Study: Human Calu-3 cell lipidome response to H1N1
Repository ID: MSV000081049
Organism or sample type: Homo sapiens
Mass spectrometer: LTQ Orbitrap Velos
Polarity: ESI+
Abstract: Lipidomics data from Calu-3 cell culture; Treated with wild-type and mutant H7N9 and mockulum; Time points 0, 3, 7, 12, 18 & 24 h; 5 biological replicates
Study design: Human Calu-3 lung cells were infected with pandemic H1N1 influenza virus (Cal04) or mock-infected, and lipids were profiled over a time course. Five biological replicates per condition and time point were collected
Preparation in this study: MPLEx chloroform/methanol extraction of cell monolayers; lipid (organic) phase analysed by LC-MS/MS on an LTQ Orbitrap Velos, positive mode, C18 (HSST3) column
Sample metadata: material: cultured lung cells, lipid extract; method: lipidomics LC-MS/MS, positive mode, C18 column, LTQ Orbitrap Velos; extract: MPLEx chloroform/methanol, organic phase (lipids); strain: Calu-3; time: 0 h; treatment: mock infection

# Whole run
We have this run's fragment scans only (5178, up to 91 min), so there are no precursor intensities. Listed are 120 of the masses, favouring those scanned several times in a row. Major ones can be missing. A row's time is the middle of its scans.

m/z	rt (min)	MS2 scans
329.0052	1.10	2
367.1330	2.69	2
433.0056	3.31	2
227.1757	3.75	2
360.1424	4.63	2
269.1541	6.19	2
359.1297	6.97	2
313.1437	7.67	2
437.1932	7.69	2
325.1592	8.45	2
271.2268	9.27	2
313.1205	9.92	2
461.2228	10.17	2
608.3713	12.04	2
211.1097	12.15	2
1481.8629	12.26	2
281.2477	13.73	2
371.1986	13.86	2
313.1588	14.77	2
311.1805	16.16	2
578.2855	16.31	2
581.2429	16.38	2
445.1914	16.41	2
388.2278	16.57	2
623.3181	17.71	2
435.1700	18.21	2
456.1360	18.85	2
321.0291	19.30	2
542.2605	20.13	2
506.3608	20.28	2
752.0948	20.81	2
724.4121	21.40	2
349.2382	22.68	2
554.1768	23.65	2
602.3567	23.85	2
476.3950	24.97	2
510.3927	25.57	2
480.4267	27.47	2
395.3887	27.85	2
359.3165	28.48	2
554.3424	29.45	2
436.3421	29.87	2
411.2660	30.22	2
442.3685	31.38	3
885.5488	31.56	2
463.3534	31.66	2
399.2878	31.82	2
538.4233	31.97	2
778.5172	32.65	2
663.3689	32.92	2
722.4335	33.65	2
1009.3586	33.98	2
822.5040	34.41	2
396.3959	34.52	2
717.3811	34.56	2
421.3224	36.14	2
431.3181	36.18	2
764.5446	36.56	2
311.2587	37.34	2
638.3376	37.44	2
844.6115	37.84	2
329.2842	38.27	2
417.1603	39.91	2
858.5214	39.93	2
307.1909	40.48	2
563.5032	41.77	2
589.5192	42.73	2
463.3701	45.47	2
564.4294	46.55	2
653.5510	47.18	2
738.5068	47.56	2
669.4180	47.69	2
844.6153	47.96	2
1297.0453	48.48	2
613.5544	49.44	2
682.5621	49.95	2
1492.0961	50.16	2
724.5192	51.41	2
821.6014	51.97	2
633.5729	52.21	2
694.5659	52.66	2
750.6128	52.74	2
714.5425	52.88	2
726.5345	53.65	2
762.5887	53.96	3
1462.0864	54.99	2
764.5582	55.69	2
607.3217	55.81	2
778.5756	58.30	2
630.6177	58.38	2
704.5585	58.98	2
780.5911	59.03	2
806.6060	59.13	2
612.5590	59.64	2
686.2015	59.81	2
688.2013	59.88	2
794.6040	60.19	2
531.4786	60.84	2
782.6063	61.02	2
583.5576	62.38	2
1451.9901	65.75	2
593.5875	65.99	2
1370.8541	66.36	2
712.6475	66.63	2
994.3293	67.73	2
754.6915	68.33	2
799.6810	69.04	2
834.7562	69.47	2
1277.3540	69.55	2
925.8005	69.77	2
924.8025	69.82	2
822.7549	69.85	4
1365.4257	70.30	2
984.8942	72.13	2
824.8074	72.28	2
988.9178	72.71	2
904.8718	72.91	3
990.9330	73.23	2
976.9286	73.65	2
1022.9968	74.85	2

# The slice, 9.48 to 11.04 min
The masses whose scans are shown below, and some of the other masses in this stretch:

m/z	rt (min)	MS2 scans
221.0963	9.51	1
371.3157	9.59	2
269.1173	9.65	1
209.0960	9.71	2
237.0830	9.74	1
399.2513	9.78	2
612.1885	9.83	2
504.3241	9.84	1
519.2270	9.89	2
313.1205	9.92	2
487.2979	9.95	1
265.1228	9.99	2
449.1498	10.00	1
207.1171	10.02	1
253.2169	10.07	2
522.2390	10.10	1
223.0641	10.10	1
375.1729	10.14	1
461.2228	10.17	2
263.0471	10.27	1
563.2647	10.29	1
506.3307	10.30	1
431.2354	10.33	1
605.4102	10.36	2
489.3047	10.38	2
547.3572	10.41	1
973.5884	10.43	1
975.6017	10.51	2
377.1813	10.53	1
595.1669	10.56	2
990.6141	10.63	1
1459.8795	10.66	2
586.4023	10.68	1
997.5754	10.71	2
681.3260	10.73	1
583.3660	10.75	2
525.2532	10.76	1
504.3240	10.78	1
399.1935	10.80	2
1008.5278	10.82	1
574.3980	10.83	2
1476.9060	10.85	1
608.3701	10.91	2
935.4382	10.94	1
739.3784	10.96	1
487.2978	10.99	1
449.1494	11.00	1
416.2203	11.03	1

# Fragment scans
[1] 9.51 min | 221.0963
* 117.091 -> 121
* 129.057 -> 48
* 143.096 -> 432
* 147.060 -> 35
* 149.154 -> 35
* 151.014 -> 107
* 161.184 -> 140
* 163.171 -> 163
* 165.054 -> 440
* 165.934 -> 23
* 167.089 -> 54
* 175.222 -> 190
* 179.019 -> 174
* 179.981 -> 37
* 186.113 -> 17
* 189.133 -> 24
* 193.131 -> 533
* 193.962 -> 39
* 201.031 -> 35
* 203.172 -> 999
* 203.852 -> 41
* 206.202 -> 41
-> Composition C16H13O+; not identified further. This scan alone may not settle the call. Much of the strong signal is not assigned to this ion.

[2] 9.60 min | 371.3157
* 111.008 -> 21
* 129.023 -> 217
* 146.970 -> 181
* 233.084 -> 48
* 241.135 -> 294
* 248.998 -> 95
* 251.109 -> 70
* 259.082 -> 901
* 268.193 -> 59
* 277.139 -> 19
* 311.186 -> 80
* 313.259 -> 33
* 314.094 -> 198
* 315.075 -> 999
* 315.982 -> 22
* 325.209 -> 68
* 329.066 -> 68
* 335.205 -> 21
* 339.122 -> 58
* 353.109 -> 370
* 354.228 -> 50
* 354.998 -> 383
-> Ion formula probably C22H43O4+. This scan alone may not settle the call. Much of the strong signal is not assigned to this ion.

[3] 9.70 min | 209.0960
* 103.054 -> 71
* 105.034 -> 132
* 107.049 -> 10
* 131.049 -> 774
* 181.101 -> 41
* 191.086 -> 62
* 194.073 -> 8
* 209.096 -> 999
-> C15H13O+; most likely C15H12O as [M+H]+. No structure assigned. (p = 1.00). Likely class: Linear 1,3-diarylpropanoids.
Candidates for C15H12O [M+H]+, with the chance of each: Chalcone, O=C(C=Cc1ccccc1)c1ccccc1: 0.49; something else: 0.51
Annotated peaks: 103.054 C8H7+ (loss of C7H6O); 105.034 C7H5O+ (loss of C8H8); 131.049 C9H7O+ (loss of C6H6); 181.101 C14H13+ (loss of CO); 191.086 C15H11+ (loss of H2O); 209.096 precursor

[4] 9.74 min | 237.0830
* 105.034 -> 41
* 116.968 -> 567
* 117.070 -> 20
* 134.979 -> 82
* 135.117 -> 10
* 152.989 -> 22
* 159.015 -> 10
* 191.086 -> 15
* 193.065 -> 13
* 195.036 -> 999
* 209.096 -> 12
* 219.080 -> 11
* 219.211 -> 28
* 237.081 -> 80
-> Likely inorganic or metal-containing ion. (p = 0.93)

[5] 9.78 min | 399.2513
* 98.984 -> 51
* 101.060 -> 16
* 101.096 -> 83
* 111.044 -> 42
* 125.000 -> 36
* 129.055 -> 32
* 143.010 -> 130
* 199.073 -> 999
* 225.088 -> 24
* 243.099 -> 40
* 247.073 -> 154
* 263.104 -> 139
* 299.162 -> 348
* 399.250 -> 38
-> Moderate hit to Tri(butoxyethyl)phosphate, CCCCOCCOP(=O)(OCCOCCCC)OCCOCCCC; C18H39O7P as [M+H]+. The formula is firmer than the structure.
Annotated peaks: 98.984 H4O4P+; 101.096 C6H13O+; 125.000 C2H6O4P+; 143.010 C2H8O5P+; 199.073 C6H16O5P+; 225.088 C8H18O5P+ (loss of C10H22O2); 243.099 C8H20O6P+ (loss of C10H20O); 299.162 C12H28O6P+ (loss of C6H12O); 399.250 precursor

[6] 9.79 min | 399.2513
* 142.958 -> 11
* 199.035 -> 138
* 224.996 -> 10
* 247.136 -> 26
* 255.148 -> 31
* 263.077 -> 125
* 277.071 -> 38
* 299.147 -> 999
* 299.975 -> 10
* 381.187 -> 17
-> Ion formula probably C18H40O7P+. This scan alone may not settle the call. Much of the strong signal is not assigned to this ion.

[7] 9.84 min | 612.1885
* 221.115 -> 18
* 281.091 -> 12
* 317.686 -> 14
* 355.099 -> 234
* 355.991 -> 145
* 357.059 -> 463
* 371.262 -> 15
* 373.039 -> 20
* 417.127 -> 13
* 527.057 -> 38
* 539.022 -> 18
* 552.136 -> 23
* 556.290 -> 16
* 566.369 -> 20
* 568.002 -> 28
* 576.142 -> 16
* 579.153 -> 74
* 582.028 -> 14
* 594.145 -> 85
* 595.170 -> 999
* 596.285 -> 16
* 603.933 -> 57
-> Likely siloxane background ion. This scan alone may not settle the call. (p = 0.93)

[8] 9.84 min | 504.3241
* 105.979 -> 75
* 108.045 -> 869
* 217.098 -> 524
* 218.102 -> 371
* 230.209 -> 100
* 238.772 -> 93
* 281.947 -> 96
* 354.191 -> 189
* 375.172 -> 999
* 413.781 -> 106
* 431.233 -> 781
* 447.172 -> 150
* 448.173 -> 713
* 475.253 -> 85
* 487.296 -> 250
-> Ion formula probably C29H47NO4P+. (p = 0.65).
Annotated peaks: 217.098 C10H18O3P+; 375.172 C21H28O4P+ (loss of C8H19N); 431.233 C25H36O4P+ (loss of C4H11N); 487.296 C29H44O4P+ (loss of NH3)

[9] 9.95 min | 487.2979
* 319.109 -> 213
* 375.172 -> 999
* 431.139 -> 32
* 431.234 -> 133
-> C29H44O4P+; most likely C29H43O4P as [M+H]+. No structure assigned. (p = 0.92).
Candidates for C29H43O4P [M+H]+, with the chance of each: CC(C)(C)c1cc2c(c(C(C)(C)C)c1)OP(=O)(O)Oc1c(cc(C(C)(C)C)cc1C(C)(C)C)C2: 0.33; CC(C)(C)c1ccc2c(C(C)(C)C)c1Cc1c(C(C)(C)C)ccc(c1C(C)(C)C)OP(=O)(O)O2: 0.04; COP1(=O)Oc2c(cc(C(C)(C)C)cc2C(C)(C)C)-c2cc(C(C)(C)C)cc(C(C)(C)C)c2O1: 0.04; CC(C)(C)c1cc2c(c(C(C)(C)C)c1)Cc1c(cc(C(C)(C)C)cc1C(C)(C)C)OP(=O)(O)O2: 0.04; something else: 0.55
Annotated peaks: 319.109 C17H20O4P+ (loss of C12H24); 375.172 C21H28O4P+ (loss of C8H16); 431.234 C25H36O4P+ (loss of C4H8)

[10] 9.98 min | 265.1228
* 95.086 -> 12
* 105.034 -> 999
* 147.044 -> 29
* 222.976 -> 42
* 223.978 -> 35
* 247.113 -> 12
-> Composition C18H17O2+; not identified further. (p = 1.00).
Annotated peaks: 105.034 C7H5O+ (loss of C11H12O)

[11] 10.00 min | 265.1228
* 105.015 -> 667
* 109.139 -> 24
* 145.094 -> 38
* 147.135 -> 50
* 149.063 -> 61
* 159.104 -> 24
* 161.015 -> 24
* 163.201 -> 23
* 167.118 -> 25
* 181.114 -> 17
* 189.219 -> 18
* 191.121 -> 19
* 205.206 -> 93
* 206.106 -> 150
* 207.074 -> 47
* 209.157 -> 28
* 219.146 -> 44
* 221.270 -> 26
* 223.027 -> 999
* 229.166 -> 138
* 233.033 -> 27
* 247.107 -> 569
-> Composition C18H17O2+; not identified further. This scan alone may not settle the call. Much of the strong signal is not assigned to this ion.

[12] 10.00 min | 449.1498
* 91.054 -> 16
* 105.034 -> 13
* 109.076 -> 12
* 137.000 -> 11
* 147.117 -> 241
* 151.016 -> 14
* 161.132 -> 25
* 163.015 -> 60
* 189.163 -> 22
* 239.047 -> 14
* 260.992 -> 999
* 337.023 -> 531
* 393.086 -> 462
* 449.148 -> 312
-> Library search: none. No confident formula. Mass differences fit C4H8 to 393.086. Fragments with one fitting formula: 147.117 C11H15+.

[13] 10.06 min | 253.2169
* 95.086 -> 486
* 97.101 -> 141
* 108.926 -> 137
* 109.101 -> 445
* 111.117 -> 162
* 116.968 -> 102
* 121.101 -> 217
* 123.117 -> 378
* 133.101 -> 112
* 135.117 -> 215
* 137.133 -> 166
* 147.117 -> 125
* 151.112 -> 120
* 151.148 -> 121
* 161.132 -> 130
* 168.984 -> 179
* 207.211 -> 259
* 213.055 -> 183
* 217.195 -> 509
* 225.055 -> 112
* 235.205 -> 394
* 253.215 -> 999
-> Composition C16H29O2+; not identified further. (p = 0.98).
Annotated peaks: 95.086 C7H11+ (loss of C9H18O2); 97.101 C7H13+ (loss of C9H16O2); 109.101 C8H13+ (loss of C8H16O2); 111.117 C8H15+ (loss of C8H14O2); 121.101 C9H13+ (loss of C7H16O2); 123.117 C9H15+ (loss of C7H14O2); 133.101 C10H13+; 135.117 C10H15+ (loss of C6H14O2); 137.133 C10H17+ (loss of C6H12O2); 151.112 C10H15O+ (loss of C6H14O); 151.148 C11H19+ (loss of C5H10O2); 207.211 C15H27+ (loss of CH2O2); 217.195 C16H25+ (loss of 2 H2O); 235.205 C16H27O+ (loss of H2O); 253.215 precursor

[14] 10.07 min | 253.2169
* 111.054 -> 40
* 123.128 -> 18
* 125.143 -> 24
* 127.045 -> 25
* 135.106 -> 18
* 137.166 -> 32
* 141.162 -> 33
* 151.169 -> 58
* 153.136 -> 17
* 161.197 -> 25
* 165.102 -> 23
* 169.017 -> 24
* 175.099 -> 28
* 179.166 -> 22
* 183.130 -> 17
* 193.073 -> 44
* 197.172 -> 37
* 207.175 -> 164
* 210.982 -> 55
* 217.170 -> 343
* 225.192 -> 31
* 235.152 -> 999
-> Composition C16H29O2+; not identified further. This scan alone may not settle the call. Much of the strong signal is not assigned to this ion.

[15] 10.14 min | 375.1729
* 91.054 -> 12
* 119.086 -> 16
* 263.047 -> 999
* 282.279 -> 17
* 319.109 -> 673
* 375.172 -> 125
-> Ion formula probably C21H28O4P+. (p = 0.58).
Annotated peaks: 263.047 C13H12O4P+ (loss of C8H16); 319.109 C17H20O4P+ (loss of C4H8); 375.172 precursor

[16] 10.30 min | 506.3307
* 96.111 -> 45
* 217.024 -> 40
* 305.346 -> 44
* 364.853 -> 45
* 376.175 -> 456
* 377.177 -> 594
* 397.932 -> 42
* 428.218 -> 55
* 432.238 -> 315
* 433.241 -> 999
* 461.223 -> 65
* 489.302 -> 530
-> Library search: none. Formula candidates: C29H48NO4S+, score 0.41.

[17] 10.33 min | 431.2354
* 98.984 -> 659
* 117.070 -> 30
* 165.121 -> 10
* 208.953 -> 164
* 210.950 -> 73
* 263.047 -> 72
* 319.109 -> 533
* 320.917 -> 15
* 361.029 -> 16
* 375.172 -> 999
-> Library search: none. Formula candidates: C25H36O4P+, score 0.27. Mass differences fit C4H8 to 375.172.

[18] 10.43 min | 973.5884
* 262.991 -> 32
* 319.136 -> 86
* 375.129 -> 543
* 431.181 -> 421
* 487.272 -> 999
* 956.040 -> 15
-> Ion formula probably C58H87O8P2+. This scan alone may not settle the call.

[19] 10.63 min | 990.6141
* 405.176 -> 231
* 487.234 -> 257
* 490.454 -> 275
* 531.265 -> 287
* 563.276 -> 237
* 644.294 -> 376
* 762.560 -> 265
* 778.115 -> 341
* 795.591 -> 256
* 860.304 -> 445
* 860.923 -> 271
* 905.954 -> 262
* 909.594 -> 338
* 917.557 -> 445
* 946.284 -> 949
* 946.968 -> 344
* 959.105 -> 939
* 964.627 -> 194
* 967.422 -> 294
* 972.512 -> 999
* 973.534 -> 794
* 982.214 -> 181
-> Ion formula probably C58H90NO8P2+. Another ion of the same compound would help confirm this. Much of the strong signal is not assigned to this ion.

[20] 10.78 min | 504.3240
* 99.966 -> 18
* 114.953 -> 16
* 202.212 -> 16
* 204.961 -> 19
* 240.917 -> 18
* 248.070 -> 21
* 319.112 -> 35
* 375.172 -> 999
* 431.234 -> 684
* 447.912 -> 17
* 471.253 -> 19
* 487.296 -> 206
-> Ion formula probably C29H47NO4P+. (p = 0.59).
Candidates for C29H43O4P [M+NH4]+, with the chance of each: CC(C)(C)c1cc2c(c(C(C)(C)C)c1)OP(=O)(O)Oc1c(cc(C(C)(C)C)cc1C(C)(C)C)C2: 0.29; something else: 0.71
Annotated peaks: 375.172 C21H28O4P+ (loss of C8H19N); 431.234 C25H36O4P+ (loss of C4H11N); 487.296 C29H44O4P+ (loss of NH3)

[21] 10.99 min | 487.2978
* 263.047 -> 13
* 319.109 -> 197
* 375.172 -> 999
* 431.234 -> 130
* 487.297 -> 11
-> C29H44O4P+; most likely C29H43O4P as [M+H]+. No structure assigned. (p = 0.94). Likely class: Organic phosphoric acids and derivatives.
Candidates for C29H43O4P [M+H]+, with the chance of each: CC(C)(C)c1cc2c(c(C(C)(C)C)c1)OP(=O)(O)Oc1c(cc(C(C)(C)C)cc1C(C)(C)C)C2: 0.48; CC(C)(C)c1ccc2c(C(C)(C)C)c1Cc1c(C(C)(C)C)ccc(c1C(C)(C)C)OP(=O)(O)O2: 0.04; COP1(=O)Oc2c(cc(C(C)(C)C)cc2C(C)(C)C)-c2cc(C(C)(C)C)cc(C(C)(C)C)c2O1: 0.04; CC(C)(C)c1cc2c(c(C(C)(C)C)c1)Cc1c(cc(C(C)(C)C)cc1C(C)(C)C)OP(=O)(O)O2: 0.04; something else: 0.40
Annotated peaks: 319.109 C17H20O4P+ (loss of C12H24); 375.172 C21H28O4P+ (loss of C8H16); 431.234 C25H36O4P+ (loss of C4H8); 487.297 precursor

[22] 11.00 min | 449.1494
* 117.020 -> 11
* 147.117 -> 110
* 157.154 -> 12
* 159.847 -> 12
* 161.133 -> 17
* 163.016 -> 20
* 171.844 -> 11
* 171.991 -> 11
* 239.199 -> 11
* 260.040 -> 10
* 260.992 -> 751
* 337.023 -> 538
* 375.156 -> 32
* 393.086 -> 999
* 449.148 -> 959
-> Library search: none. Formula candidates: C20H25N4O6S+, score 0.69. If right, neutral C20H24N4O6S, [M+H]+. Assuming C20H25N4O6S+: peaks explained: 393.086 C16H17N4O6S+, 337.023 C12H9N4O6S+, 260.992 C6H5N4O6S+, 147.117 C11H15+. Mass differences fit C4H8 to 393.086.

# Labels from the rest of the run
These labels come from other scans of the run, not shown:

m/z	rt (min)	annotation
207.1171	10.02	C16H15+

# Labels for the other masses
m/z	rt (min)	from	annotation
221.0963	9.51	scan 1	probably C16H13O+ (the spectrum may be mixed)
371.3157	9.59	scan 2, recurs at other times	tentatively C22H43O4+ (the spectrum may be mixed) (perhaps background, or a peak's tail)
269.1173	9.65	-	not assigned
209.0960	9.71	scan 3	probably C15H12O [M+H]+
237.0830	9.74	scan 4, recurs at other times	probably an inorganic or metal-containing ion (perhaps background, or a peak's tail)
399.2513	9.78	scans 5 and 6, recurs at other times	tentatively Tri(butoxyethyl)phosphate or an isomer, C18H39O7P [M+H]+, usually a lab contaminant (perhaps background, or a peak's tail)
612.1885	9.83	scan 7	probably a siloxane background ion
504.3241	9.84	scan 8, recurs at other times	tentatively C29H47NO4P+ (perhaps background, or a peak's tail)
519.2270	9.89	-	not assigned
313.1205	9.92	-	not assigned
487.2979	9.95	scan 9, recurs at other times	probably C29H43O4P [M+H]+ (perhaps background, or a peak's tail)
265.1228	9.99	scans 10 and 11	C18H17O2+
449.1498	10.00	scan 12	not assigned
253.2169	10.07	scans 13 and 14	C16H29O2+
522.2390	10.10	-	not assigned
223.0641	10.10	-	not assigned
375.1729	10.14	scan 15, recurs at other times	tentatively C21H28O4P+ (perhaps background, or a peak's tail)
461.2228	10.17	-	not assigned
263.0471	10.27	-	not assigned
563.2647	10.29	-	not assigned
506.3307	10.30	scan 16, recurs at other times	not assigned (perhaps background, or a peak's tail)
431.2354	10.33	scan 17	not assigned
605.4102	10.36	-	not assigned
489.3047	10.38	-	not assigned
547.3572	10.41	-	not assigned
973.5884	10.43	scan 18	tentatively C58H87O8P2+
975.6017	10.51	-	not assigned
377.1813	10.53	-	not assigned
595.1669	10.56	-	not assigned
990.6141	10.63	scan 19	tentatively C58H90NO8P2+ (the spectrum may be mixed)
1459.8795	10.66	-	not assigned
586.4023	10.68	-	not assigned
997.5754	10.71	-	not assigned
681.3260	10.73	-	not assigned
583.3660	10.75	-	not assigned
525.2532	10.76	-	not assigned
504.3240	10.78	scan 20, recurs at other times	tentatively C29H47NO4P+ (perhaps background, or a peak's tail)
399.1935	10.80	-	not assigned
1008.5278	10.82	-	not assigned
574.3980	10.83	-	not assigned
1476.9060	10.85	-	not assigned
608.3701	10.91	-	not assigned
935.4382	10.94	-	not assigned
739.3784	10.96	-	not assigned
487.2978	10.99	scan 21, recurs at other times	probably C29H43O4P [M+H]+ (perhaps background, or a peak's tail)
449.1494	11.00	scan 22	not assigned
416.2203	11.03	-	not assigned